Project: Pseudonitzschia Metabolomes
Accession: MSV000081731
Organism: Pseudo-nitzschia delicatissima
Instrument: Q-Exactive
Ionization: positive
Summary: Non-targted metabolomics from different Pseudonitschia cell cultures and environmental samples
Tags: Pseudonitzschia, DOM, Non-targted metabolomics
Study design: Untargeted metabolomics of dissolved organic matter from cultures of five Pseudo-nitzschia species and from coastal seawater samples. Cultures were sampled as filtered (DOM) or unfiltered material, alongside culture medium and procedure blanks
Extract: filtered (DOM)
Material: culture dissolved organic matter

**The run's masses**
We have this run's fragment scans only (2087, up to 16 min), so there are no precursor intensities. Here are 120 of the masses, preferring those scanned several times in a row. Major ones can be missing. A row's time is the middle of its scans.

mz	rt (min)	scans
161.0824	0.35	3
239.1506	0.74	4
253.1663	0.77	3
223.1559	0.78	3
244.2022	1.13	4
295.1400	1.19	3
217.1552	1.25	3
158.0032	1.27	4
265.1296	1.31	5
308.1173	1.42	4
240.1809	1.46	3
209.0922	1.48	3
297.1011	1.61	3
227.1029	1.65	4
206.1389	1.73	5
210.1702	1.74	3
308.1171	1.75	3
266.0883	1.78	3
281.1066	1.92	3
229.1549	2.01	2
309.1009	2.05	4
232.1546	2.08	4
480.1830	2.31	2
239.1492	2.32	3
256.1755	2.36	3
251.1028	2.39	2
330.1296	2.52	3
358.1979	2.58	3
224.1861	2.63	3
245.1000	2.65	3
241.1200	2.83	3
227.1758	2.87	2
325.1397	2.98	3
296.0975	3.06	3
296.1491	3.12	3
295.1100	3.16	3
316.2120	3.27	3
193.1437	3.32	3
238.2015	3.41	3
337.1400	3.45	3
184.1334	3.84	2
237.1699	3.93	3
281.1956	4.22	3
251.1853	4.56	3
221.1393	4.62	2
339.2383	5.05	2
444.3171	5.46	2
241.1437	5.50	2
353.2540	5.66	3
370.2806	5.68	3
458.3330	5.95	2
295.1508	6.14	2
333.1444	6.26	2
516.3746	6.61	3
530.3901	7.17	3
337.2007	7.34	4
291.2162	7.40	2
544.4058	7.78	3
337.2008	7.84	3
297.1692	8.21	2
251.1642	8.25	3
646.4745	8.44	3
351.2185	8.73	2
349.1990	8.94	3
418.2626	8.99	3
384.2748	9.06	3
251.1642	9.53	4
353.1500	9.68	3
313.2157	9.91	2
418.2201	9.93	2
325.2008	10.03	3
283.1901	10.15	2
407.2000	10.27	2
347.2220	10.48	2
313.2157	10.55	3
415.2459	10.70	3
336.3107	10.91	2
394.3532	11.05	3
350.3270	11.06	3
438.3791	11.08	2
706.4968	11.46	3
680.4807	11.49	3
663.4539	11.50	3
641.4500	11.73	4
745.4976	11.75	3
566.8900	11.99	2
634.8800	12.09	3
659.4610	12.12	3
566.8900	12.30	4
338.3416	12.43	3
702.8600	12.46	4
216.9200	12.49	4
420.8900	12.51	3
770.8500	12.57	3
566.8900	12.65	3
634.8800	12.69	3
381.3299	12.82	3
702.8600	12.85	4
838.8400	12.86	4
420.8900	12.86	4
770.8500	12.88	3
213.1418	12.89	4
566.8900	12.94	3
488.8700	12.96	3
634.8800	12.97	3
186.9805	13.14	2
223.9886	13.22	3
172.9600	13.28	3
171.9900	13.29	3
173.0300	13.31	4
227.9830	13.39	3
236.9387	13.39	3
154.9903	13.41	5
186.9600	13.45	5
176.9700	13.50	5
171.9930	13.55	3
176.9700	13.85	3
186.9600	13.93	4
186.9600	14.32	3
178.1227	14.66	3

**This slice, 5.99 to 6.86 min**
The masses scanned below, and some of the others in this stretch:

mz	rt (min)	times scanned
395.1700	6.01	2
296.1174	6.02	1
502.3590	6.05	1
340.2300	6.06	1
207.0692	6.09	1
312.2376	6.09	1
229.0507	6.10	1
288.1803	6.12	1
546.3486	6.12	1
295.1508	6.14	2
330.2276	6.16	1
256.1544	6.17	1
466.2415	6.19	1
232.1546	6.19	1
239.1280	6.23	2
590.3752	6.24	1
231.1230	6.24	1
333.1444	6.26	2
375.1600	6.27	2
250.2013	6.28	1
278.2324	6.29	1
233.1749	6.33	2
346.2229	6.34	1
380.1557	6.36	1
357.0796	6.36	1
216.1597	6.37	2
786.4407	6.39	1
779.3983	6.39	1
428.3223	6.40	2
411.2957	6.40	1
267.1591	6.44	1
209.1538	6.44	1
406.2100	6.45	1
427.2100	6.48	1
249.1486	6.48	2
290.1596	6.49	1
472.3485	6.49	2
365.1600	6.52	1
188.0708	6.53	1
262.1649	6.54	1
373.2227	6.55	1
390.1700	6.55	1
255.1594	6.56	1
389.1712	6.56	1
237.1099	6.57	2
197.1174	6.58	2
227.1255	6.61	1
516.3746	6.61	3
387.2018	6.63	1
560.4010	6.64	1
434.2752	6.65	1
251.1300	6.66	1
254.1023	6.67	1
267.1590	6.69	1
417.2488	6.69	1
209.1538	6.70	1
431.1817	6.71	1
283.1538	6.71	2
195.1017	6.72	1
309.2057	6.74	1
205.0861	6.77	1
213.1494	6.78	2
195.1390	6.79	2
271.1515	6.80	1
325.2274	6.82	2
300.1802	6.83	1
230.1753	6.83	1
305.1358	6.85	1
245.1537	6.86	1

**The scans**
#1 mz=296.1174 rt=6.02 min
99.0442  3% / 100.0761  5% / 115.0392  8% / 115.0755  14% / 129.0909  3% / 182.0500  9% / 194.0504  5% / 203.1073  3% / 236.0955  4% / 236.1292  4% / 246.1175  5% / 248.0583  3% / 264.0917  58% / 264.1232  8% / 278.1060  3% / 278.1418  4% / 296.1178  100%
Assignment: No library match. No formula scored well. Precursor loses CH4O to 264.0917. Small ions: 115.0755 C6H11O2+, 115.0392 C5H7O3+, 100.0761 C5H10NO+.

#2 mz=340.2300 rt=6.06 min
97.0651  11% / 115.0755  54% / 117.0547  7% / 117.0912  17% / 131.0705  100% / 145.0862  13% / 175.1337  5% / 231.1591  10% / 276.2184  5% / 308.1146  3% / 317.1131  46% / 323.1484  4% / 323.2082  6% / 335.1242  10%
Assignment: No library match. No formula scored well. Small ions: 131.0705 C6H11O3+, 117.0912 C6H13O2+, 117.0547 C5H9O3+, 115.0755 C6H11O2+, 97.0651 C6H9O+.

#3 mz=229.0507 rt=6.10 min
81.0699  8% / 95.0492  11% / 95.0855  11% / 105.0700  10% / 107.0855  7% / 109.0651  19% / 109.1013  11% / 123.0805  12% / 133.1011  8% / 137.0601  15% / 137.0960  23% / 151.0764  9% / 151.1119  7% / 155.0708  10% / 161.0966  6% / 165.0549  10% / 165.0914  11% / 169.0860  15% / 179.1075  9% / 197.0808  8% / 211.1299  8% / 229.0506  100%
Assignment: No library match. No formula scored well. Small ions: 155.0708 C8H11O3+.

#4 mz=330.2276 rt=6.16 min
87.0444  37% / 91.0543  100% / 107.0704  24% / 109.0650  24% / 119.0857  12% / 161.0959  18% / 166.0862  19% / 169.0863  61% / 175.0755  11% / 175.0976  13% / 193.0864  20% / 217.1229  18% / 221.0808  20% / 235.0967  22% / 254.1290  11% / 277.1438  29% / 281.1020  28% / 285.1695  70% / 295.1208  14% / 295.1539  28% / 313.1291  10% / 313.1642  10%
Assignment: Ion formula probably C17H32NO5+.
Peak assignments: 285.1695 C15H25O5+ loss of C2H7N; 217.1229 C14H17O2+; 175.0976 C8H15O4+ loss of C9H17NO; 175.0755 C11H11O2+; 169.0863 C9H13O3+ loss of C8H19NO2; 166.0862 C9H12NO2+; 161.0959 C11H13O+; 119.0857 C9H11+; 109.0650 C7H9O+; 107.0704 C4H11O3+; 91.0543 C7H7+; 87.0444 C4H7O2+
Candidates for C17H28O5 [M+NH4]+, with the chance of each: Arteether, CCOC1OC2OC3(C)CCC4C(C)CCC(C1C)C24OO3, p=0.21; other, p=0.79

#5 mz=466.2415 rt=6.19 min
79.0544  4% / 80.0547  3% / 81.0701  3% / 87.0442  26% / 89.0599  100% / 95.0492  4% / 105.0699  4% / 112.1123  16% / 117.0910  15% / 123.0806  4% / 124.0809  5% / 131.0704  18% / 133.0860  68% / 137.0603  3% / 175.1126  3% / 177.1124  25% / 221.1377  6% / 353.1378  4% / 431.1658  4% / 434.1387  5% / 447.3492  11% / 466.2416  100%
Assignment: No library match. Tentative formulas, best first: C22H37NNaO8+, score 0.09. Small ions: 133.0860 C6H13O3+, 131.0704 C6H11O3+, 117.0910 C6H13O2+, 112.1123 C7H14N+, 89.0599 C4H9O2+, 87.0442 C4H7O2+.

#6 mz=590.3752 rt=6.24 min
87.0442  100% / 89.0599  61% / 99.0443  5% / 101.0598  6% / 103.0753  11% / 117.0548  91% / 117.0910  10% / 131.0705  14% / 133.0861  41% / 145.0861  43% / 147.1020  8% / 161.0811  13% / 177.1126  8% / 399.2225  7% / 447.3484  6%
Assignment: Ion C26H56NO13+, likely [M+NH4]+ of C26H52O13; structure open. Likely class: Carboxylic acids and derivatives.
Peak assignments: 399.2225 C17H35O10+ loss of C9H21NO3; 177.1126 C8H17O4+; 161.0811 C7H13O4+; 147.1020 C7H15O3+; 145.0861 C7H13O3+; 133.0861 C6H13O3+; 131.0705 C6H11O3+; 117.0910 C6H13O2+; 117.0548 C5H9O3+; 103.0753 C5H11O2+; 101.0598 C5H9O2+; 99.0443 C5H7O2+; 89.0599 C4H9O2+; 87.0442 C4H7O2+
Candidates for C26H52O13 [M+NH4]+, with the chance of each: COC(=O)COCCOCCOCCOCCOCCOCCOCCOCCOCCOCCOC(C)C, p=0.08; CCOCCOCCOCCOCCOCCOCCOCCOCCOCCOCCOCCC(=O)OC, p=0.03; other, p=0.89

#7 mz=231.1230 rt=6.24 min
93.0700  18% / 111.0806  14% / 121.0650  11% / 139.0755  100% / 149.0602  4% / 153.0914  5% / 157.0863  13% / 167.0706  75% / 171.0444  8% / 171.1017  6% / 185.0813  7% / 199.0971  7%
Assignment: Ion C11H19O5+, likely [M+H]+ of C11H18O5; structure open.
Peak assignments: 199.0971 C10H15O4+ loss of CH4O; 185.0813 C9H13O4+ loss of C2H6O; 171.1017 C9H15O3+ loss of C2H4O2; 167.0706 C9H11O3+; 157.0863 C8H13O3+ loss of C3H6O2; 153.0914 C9H13O2+ loss of C2H6O3; 139.0755 C8H11O2+ loss of C3H8O3; 121.0650 C8H9O+; 111.0806 C7H11O+ loss of C4H8O4; 93.0700 C7H9+ loss of C4H10O5
Candidates for C11H18O5 [M+H]+, with the chance of each: dimethyl 4-oxononanedioate, COC(=O)CCCCC(=O)CCC(=O)OC, p=0.18; other, p=0.82

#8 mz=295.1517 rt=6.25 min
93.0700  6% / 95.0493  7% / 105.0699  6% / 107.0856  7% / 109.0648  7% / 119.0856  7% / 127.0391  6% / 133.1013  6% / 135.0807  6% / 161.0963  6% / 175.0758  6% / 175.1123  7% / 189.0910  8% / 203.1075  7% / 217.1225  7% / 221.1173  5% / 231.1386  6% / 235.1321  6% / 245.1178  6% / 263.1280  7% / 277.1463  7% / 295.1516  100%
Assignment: Ion formula C14H24NaO5+; adduct and structure open. Another ion of the same compound would help confirm this.
Peak assignments: 295.1516 C14H24NaO5+ (precursor); 235.1321 C14H19O3+; 221.1173 C13H17O3+; 217.1225 C14H17O2+; 203.1075 C13H15O2+; 189.0910 C12H13O2+; 175.1123 C12H15O+; 175.0758 C11H11O2+; 161.0963 C11H13O+; 135.0807 C9H11O+; 133.1013 C10H13+; 127.0391 C6H7O3+ loss of C8H17NaO2; 119.0856 C9H11+; 109.0648 C7H9O+ loss of C7H15NaO4; 107.0856 C8H11+ loss of C6H13NaO5; 105.0699 C8H9+; 95.0493 C6H7O+; 93.0700 C7H9+

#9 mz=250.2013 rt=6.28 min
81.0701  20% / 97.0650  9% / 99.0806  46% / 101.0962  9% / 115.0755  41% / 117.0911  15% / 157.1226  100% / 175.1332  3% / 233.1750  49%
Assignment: Ion C12H28NO4+, likely [M+NH4]+ of C12H24O4; structure open.
Peak assignments: 233.1750 C12H25O4+ loss of NH3; 157.1226 C9H17O2+; 117.0911 C6H13O2+ loss of C6H15NO2; 115.0755 C6H11O2+; 101.0962 C6H13O+ loss of C6H15NO3; 99.0806 C6H11O+; 97.0650 C6H9O+; 81.0701 C6H9+

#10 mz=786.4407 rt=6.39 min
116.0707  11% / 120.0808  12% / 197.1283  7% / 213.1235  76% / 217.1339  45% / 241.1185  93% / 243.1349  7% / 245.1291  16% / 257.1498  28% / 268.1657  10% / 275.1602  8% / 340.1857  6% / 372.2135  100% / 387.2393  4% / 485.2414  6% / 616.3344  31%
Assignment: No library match. No formula scored well. Small ions: 120.0808 C8H10N+, 116.0707 C5H10NO2+.

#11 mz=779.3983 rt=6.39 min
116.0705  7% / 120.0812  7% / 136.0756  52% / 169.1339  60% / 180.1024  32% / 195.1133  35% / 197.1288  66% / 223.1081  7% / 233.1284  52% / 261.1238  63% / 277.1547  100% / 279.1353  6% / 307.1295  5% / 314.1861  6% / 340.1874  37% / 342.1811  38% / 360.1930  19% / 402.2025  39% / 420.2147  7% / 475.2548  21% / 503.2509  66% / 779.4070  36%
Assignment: Ion formula probably C40H55N6O10+.
Peak assignments: 779.4070 C40H55N6O10+ (precursor); 503.2509 C25H35N4O7+; 402.2025 C21H28N3O5+; 360.1930 C19H26N3O4+; 342.1811 C19H24N3O3+; 340.1874 C16H26N3O5+; 314.1861 C18H24N3O2+; 277.1547 C15H21N2O3+; 261.1238 C14H17N2O3+; 233.1284 C13H17N2O2+; 223.1081 C11H15N2O3+; 197.1288 C10H17N2O2+; 195.1133 C10H15N2O2+; 180.1024 C10H14NO2+; 169.1339 C9H17N2O+; 136.0756 C8H10NO+; 120.0812 C8H10N+; 116.0705 C5H10NO2+

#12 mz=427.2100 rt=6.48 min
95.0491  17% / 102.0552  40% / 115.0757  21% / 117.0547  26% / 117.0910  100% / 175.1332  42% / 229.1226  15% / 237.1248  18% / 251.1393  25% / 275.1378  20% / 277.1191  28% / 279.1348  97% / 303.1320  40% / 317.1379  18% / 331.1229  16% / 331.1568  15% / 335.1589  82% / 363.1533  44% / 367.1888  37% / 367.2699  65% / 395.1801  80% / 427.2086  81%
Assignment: Ion formula probably C23H32NaO6+.
Peak assignments: 427.2086 C23H32NaO6+ (precursor); 367.1888 C21H28NaO4+ loss of C2H4O2; 317.1379 C18H21O5+ loss of C5H11NaO; 279.1348 C17H20NaO2+ loss of C6H12O4; 277.1191 C17H18NaO2+ loss of C6H14O4; 237.1248 C15H18NaO+ loss of C8H14O5; 229.1226 C15H17O2+ loss of C8H15NaO4; 175.1332 C9H19O3+; 117.0910 C6H13O2+; 117.0547 C5H9O3+; 115.0757 C6H11O2+; 95.0491 C6H7O+
Candidates for C23H32O6 [M+Na]+, with the chance of each: 16-Acetoxy-7alpha-methoxyroyleanone, COC1CC2C(C)(C)CCCC2(C)C2=C1C(O)=C(C(C)COC(C)=O)C(=O)C2=O, p=0.14; other, p=0.86

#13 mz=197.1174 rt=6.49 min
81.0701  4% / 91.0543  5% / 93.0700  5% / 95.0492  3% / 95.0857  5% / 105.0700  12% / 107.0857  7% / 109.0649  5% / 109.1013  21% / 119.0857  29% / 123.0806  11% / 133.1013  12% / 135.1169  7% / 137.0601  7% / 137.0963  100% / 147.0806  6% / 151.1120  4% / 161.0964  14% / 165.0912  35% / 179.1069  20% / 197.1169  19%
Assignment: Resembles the [M+H]+ spectrum of Methyl jasmonate (CCC=CCC1C(=O)CCC1CC(=O)OC, m/z 225.1485); the precursor differs by -C2H4. So [M+H]+ of C11H16O3. The link is tentative.
Peak assignments: 197.1169 C11H17O3+ (precursor); 179.1069 C11H15O2+ loss of H2O; 165.0912 C10H13O2+ loss of CH4O; 161.0964 C11H13O+ loss of 2 H2O; 151.1120 C10H15O+ loss of CH2O2; 147.0806 C10H11O+; 137.0963 C9H13O+ loss of C2H4O2; 137.0601 C8H9O2+ loss of C3H8O; 133.1013 C10H13+ loss of CH2O2 + H2O; 123.0806 C8H11O+ loss of C3H6O2; 119.0857 C9H11+ loss of C2H6O3; 109.1013 C8H13+ loss of C3H4O3; 109.0649 C7H9O+ loss of C4H8O2; 107.0857 C8H11+ loss of C3H6O3; 105.0700 C8H9+ loss of C3H8O3; 95.0857 C7H11+ loss of C4H6O3; 95.0492 C6H7O+ loss of C5H10O2; 93.0700 C7H9+ loss of C4H8O3; 91.0543 C7H7+ loss of C4H10O3; 81.0701 C6H9+ loss of C5H8O3

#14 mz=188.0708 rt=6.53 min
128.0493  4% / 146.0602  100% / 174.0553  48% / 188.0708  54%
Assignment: Ion formula C11H10NO2+; adduct and structure open.
Peak assignments: 188.0708 C11H10NO2+ (precursor); 174.0553 C10H8NO2+ loss of CH2; 146.0602 C9H8NO+ loss of C2H2O

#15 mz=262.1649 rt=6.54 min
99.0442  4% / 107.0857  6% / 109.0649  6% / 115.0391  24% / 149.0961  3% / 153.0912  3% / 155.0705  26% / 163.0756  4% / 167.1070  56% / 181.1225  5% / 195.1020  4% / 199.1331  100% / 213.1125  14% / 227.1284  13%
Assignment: Ion C12H24NO5+, likely [M+NH4]+ of C12H20O5; structure open.
Peak assignments: 227.1284 C12H19O4+ loss of H2O + NH3; 213.1125 C11H17O4+; 199.1331 C11H19O3+ loss of CH5NO2; 195.1020 C11H15O3+; 181.1225 C11H17O2+; 167.1070 C10H15O2+; 115.0391 C5H7O3+ loss of C7H17NO2; 109.0649 C7H9O+; 107.0857 C8H11+; 99.0442 C5H7O2+ loss of C7H17NO3

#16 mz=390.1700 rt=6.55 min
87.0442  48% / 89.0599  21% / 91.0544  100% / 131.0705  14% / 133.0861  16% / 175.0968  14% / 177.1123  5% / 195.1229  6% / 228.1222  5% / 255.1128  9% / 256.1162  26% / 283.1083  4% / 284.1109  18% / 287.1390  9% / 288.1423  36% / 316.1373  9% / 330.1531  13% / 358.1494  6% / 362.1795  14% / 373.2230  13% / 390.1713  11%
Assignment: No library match. No formula scored well. Small ions: 133.0861 C6H13O3+, 131.0705 C6H11O3+, 91.0544 C7H7+, 89.0599 C4H9O2+, 87.0442 C4H7O2+.

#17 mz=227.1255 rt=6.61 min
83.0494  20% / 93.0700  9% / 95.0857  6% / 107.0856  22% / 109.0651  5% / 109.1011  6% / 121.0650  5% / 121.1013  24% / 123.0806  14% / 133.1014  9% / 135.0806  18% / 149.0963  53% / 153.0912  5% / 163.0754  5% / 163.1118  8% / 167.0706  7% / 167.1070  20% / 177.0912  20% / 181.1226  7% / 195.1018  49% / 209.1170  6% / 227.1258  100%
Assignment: Ion formula probably C10H20NaO4+.
Peak assignments: 227.1258 C10H20NaO4+ (precursor); 167.1070 C10H15O2+; 153.0912 C9H13O2+; 149.0963 C10H13O+; 135.0806 C9H11O+; 133.1014 C10H13+; 123.0806 C8H11O+; 121.1013 C9H13+; 121.0650 C8H9O+; 109.1011 C8H13+; 109.0651 C7H9O+; 107.0856 C8H11+; 95.0857 C7H11+; 93.0700 C7H9+; 83.0494 C5H7O+

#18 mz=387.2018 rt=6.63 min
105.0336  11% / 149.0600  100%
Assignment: Level 4: C19H31O8+.
Peak assignments: 149.0600 C9H9O2+; 105.0336 C7H5O+

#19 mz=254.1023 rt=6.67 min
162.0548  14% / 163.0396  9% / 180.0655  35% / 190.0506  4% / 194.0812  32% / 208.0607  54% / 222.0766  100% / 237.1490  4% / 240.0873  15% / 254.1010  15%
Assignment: Ion formula C12H16NO5+; adduct and structure open.
Peak assignments: 254.1010 C12H16NO5+ (precursor); 240.0873 C11H14NO5+ loss of CH2; 222.0766 C11H12NO4+ loss of CH4O; 208.0607 C10H10NO4+ loss of C2H6O; 194.0812 C10H12NO3+ loss of C2H4O2; 190.0506 C10H8NO3+; 180.0655 C9H10NO3+ loss of C3H6O2; 163.0396 C9H7O3+ loss of C3H9NO2; 162.0548 C9H8NO2+ loss of C3H8O3
Candidates for C12H15NO5 [M+H]+, with the chance of each: COC(=O)CCc1c(C=O)[nH]c(C(=O)OC)c1C, p=0.08; methyl 2-cyano-5-(2-methoxy-5-oxofuran-2-yl)pentanoate, COC(=O)C(C#N)CCCC1(OC)C=CC(=O)O1, p=0.05; other, p=0.87

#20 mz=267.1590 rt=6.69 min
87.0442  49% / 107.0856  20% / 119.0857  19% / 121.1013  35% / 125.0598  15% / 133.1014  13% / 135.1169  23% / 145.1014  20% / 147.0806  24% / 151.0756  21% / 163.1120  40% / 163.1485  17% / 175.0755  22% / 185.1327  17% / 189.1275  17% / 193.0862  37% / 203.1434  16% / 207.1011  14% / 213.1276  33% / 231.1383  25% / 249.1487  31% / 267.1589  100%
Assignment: Ion formula C15H23O4+; adduct and structure open.
Peak assignments: 267.1589 C15H23O4+ (precursor); 249.1487 C15H21O3+ loss of H2O; 231.1383 C15H19O2+ loss of 2 H2O; 213.1276 C15H17O+ loss of 3 H2O; 207.1011 C12H15O3+ loss of C3H8O; 203.1434 C14H19O+ loss of CH2O2 + H2O; 193.0862 C11H13O3+ loss of C4H10O; 189.1275 C13H17O+ loss of C2H6O3; 185.1327 C14H17+; 163.1485 C12H19+ loss of C3H4O4; 163.1120 C11H15O+ loss of C4H8O3; 151.0756 C9H11O2+ loss of C6H12O2; 147.0806 C10H11O+ loss of C5H12O3; 145.1014 C11H13+ loss of C4H10O4; 135.1169 C10H15+ loss of C5H8O4; 133.1014 C10H13+ loss of C5H10O4; 125.0598 C7H9O2+ loss of C8H14O2; 121.1013 C9H13+ loss of C6H10O4; 119.0857 C9H11+ loss of C6H12O4; 107.0856 C8H11+ loss of C7H12O4; 87.0442 C4H7O2+ loss of C11H16O2

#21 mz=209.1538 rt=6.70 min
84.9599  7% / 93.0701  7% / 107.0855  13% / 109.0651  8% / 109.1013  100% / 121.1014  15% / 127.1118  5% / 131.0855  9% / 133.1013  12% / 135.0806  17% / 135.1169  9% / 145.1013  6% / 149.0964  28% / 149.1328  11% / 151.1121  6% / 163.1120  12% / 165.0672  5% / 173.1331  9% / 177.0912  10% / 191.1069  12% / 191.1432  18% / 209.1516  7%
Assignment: Ion formula C13H21O2+; adduct and structure open.
Peak assignments: 209.1516 C13H21O2+ (precursor); 191.1432 C13H19O+ loss of H2O; 173.1331 C13H17+ loss of 2 H2O; 163.1120 C11H15O+ loss of C2H6O; 151.1121 C10H15O+ loss of C3H6O; 149.1328 C11H17+ loss of C2H4O2; 149.0964 C10H13O+ loss of C3H8O; 145.1013 C11H13+; 135.1169 C10H15+ loss of C3H6O2; 135.0806 C9H11O+ loss of C4H10O; 133.1013 C10H13+ loss of C3H8O2; 131.0855 C10H11+; 127.1118 C8H15O+ loss of C5H6O; 121.1014 C9H13+ loss of C4H8O2; 109.1013 C8H13+ loss of C5H8O2; 109.0651 C7H9O+ loss of C6H12O; 107.0855 C8H11+ loss of C5H10O2; 93.0701 C7H9+ loss of C6H12O2

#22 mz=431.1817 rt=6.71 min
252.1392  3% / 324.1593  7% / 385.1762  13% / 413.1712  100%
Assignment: Ion C22H27N2O7+, likely [M+H]+ of C22H26N2O7; structure open.
Peak assignments: 413.1712 C22H25N2O6+ loss of H2O; 385.1762 C21H25N2O5+ loss of CH2O2; 324.1593 C20H22NO3+ loss of C2H5NO4

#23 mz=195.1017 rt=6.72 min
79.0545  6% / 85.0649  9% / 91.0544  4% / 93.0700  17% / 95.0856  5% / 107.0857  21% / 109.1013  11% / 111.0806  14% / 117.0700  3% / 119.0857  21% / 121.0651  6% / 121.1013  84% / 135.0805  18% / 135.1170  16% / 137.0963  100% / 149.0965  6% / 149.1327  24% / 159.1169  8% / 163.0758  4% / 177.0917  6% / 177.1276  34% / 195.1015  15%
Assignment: Ion C11H15O3+, likely [M+H]+ of C11H14O3; structure open.
Peak assignments: 195.1015 C11H15O3+ (precursor); 177.0917 C11H13O2+ loss of H2O; 163.0758 C10H11O2+ loss of CH4O; 149.0965 C10H13O+ loss of CH2O2; 137.0963 C9H13O+ loss of C2H2O2; 135.0805 C9H11O+ loss of C2H4O2; 121.1013 C9H13+ loss of C2H2O3; 121.0651 C8H9O+ loss of C3H6O2; 119.0857 C9H11+ loss of C2H4O3; 111.0806 C7H11O+ loss of C4H4O2; 109.1013 C8H13+ loss of C3H2O3; 107.0857 C8H11+ loss of C3H4O3; 95.0856 C7H11+ loss of C4H4O3; 93.0700 C7H9+ loss of C4H6O3; 91.0544 C7H7+ loss of C4H8O3; 85.0649 C5H9O+ loss of C6H6O2; 79.0545 C6H7+ loss of C5H8O3

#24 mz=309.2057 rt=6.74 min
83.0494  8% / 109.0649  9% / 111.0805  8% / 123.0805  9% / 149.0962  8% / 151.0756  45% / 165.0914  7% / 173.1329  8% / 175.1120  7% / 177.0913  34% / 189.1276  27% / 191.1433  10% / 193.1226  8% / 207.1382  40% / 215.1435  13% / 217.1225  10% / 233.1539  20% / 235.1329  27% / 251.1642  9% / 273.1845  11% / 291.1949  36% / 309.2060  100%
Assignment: Ion formula probably C18H29O4+. Another ion of the same compound would help confirm this.
Peak assignments: 309.2060 C18H29O4+ (precursor); 291.1949 C18H27O3+ loss of H2O; 273.1845 C18H25O2+ loss of 2 H2O; 251.1642 C15H23O3+ loss of C3H6O; 235.1329 C14H19O3+ loss of C4H10O; 233.1539 C15H21O2+ loss of C3H8O2; 215.1435 C15H19O+; 207.1382 C13H19O2+ loss of C5H10O2; 193.1226 C12H17O2+ loss of C6H12O2; 191.1433 C13H19O+ loss of C5H10O3; 189.1276 C13H17O+ loss of C5H12O3; 177.0913 C11H13O2+ loss of C7H16O2; 175.1120 C12H15O+ loss of C6H14O3; 173.1329 C13H17+ loss of C5H12O4; 165.0914 C10H13O2+ loss of C8H16O2; 151.0756 C9H11O2+ loss of C9H18O2; 149.0962 C10H13O+ loss of C8H16O3; 123.0805 C8H11O+ loss of C10H18O3; 111.0805 C7H11O+ loss of C11H18O3; 109.0649 C7H9O+; 83.0494 C5H7O+

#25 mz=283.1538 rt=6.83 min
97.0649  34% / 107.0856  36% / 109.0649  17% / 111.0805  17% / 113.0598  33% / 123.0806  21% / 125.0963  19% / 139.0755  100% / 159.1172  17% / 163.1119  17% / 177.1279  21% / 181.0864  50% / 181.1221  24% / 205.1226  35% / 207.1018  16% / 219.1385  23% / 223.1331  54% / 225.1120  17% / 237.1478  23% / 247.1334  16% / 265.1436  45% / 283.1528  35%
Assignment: Ion formula C15H23O5+; adduct and structure open.
Peak assignments: 283.1528 C15H23O5+ (precursor); 265.1436 C15H21O4+ loss of H2O; 247.1334 C15H19O3+ loss of 2 H2O; 237.1478 C14H21O3+ loss of CH2O2; 225.1120 C12H17O4+ loss of C3H6O; 223.1331 C13H19O3+ loss of C2H4O2; 219.1385 C14H19O2+ loss of CH2O2 + H2O; 207.1018 C12H15O3+ loss of C3H8O2; 205.1226 C13H17O2+ loss of C2H6O3; 181.1221 C11H17O2+ loss of C4H6O3; 181.0864 C10H13O3+ loss of C5H10O2; 177.1279 C12H17O+ loss of C3H6O4; 163.1119 C11H15O+ loss of C4H8O4; 159.1172 C12H15+ loss of C3H8O5; 139.0755 C8H11O2+ loss of C7H12O3; 125.0963 C8H13O+ loss of C7H10O4; 123.0806 C8H11O+ loss of C7H12O4; 113.0598 C6H9O2+ loss of C9H14O3; 111.0805 C7H11O+ loss of C8H12O4; 109.0649 C7H9O+ loss of C8H14O4; 107.0856 C8H11+ loss of C7H12O5; 97.0649 C6H9O+ loss of C9H14O4

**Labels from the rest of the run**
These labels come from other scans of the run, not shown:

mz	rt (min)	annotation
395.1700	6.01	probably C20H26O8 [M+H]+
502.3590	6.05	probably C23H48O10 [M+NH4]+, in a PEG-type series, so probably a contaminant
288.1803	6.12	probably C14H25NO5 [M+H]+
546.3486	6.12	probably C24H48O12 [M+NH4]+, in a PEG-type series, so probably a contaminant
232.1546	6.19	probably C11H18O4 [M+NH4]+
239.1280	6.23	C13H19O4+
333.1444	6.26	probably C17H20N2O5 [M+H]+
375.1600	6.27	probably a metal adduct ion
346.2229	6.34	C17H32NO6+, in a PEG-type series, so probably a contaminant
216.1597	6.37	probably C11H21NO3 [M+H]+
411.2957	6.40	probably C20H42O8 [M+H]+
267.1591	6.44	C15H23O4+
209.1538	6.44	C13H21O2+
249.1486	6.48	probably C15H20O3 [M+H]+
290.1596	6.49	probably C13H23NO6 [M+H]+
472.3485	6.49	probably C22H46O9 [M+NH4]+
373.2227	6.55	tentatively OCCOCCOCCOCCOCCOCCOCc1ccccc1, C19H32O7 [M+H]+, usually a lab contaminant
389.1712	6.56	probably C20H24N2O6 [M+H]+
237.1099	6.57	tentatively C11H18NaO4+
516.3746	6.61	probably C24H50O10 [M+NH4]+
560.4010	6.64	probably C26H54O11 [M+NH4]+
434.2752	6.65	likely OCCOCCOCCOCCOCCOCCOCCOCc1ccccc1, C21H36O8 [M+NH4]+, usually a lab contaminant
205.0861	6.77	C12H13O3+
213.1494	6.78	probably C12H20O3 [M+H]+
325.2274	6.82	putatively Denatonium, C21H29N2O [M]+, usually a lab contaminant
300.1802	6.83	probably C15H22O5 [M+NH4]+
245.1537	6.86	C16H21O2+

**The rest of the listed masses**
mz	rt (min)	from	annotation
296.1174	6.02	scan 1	not assigned
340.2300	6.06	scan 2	not assigned
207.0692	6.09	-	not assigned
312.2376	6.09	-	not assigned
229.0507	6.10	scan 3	not assigned
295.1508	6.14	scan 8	probably C14H24NaO5+
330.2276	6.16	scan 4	tentatively C17H32NO5+
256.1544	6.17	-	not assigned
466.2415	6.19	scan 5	not assigned
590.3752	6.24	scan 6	probably C26H52O13 [M+NH4]+, in a PEG-type series, so probably a contaminant
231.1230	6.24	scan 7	probably C11H18O5 [M+H]+
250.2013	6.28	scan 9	probably C12H24O4 [M+NH4]+
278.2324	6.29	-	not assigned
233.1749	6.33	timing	probably [M+H]+ of the molecule that gives 250.2013 (C12H24O4)
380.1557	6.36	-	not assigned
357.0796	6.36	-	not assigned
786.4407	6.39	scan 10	not assigned
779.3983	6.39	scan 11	tentatively C40H55N6O10+
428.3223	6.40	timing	probably [M+NH4]+ of the molecule that gives 411.2957 (C20H42O8)
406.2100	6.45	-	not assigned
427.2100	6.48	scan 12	tentatively C23H32NaO6+
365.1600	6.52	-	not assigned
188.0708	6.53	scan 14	C11H10NO2+
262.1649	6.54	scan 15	probably C12H20O5 [M+NH4]+
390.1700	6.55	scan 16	not assigned
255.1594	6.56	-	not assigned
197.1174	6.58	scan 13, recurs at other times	probably C11H16O3 [M+H]+ (perhaps background, or a peak's tail)
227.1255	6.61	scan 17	tentatively C10H20NaO4+
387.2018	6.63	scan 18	C19H31O8+
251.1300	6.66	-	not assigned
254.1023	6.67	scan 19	C12H16NO5+
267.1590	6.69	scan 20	C15H23O4+
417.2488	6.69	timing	probably [M+H]+ of the molecule that gives 434.2752 (likely OCCOCCOCCOCCOCCOCCOCCOCc1ccccc1), usually a lab contaminant
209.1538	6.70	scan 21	C13H21O2+
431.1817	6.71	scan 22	probably C22H26N2O7 [M+H]+
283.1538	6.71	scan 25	C15H23O5+
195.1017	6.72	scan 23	probably C11H14O3 [M+H]+
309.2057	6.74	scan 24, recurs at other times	tentatively C18H29O4+ (perhaps background, or a peak's tail)
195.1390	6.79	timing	probably [M+H-H2O]+ of the molecule that gives 213.1494 (C12H20O3)
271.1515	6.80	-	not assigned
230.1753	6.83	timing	probably [M+NH4]+ of the molecule that gives 213.1494 (C12H20O3)
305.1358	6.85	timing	probably [M+Na]+ of the molecule that gives 300.1802 (C15H22O5)

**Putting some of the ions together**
- At 6.28 min, 2 masses probably come from one molecule, C12H24O4: 250.2013 [M+NH4]+ and 233.1749 [M+H]+.
- At 6.40 min, 2 masses probably come from one molecule, C20H42O8: 411.2957 [M+H]+ and 428.3223 [M+NH4]+.
- At 6.65 min, 2 masses probably come from one molecule, likely OCCOCCOCCOCCOCCOCCOCCOCc1ccccc1 (C21H36O8), usually a lab contaminant: 434.2752 [M+NH4]+ and 417.2488 [M+H]+.
- At 6.78 min, 3 masses probably come from one molecule, C12H20O3: 213.1494 [M+H]+, 230.1753 [M+NH4]+ and 195.1390 [M+H-H2O]+.
- At 6.83 min, 2 masses probably come from one molecule, C15H22O5: 300.1802 [M+NH4]+ and 305.1358 [M+Na]+.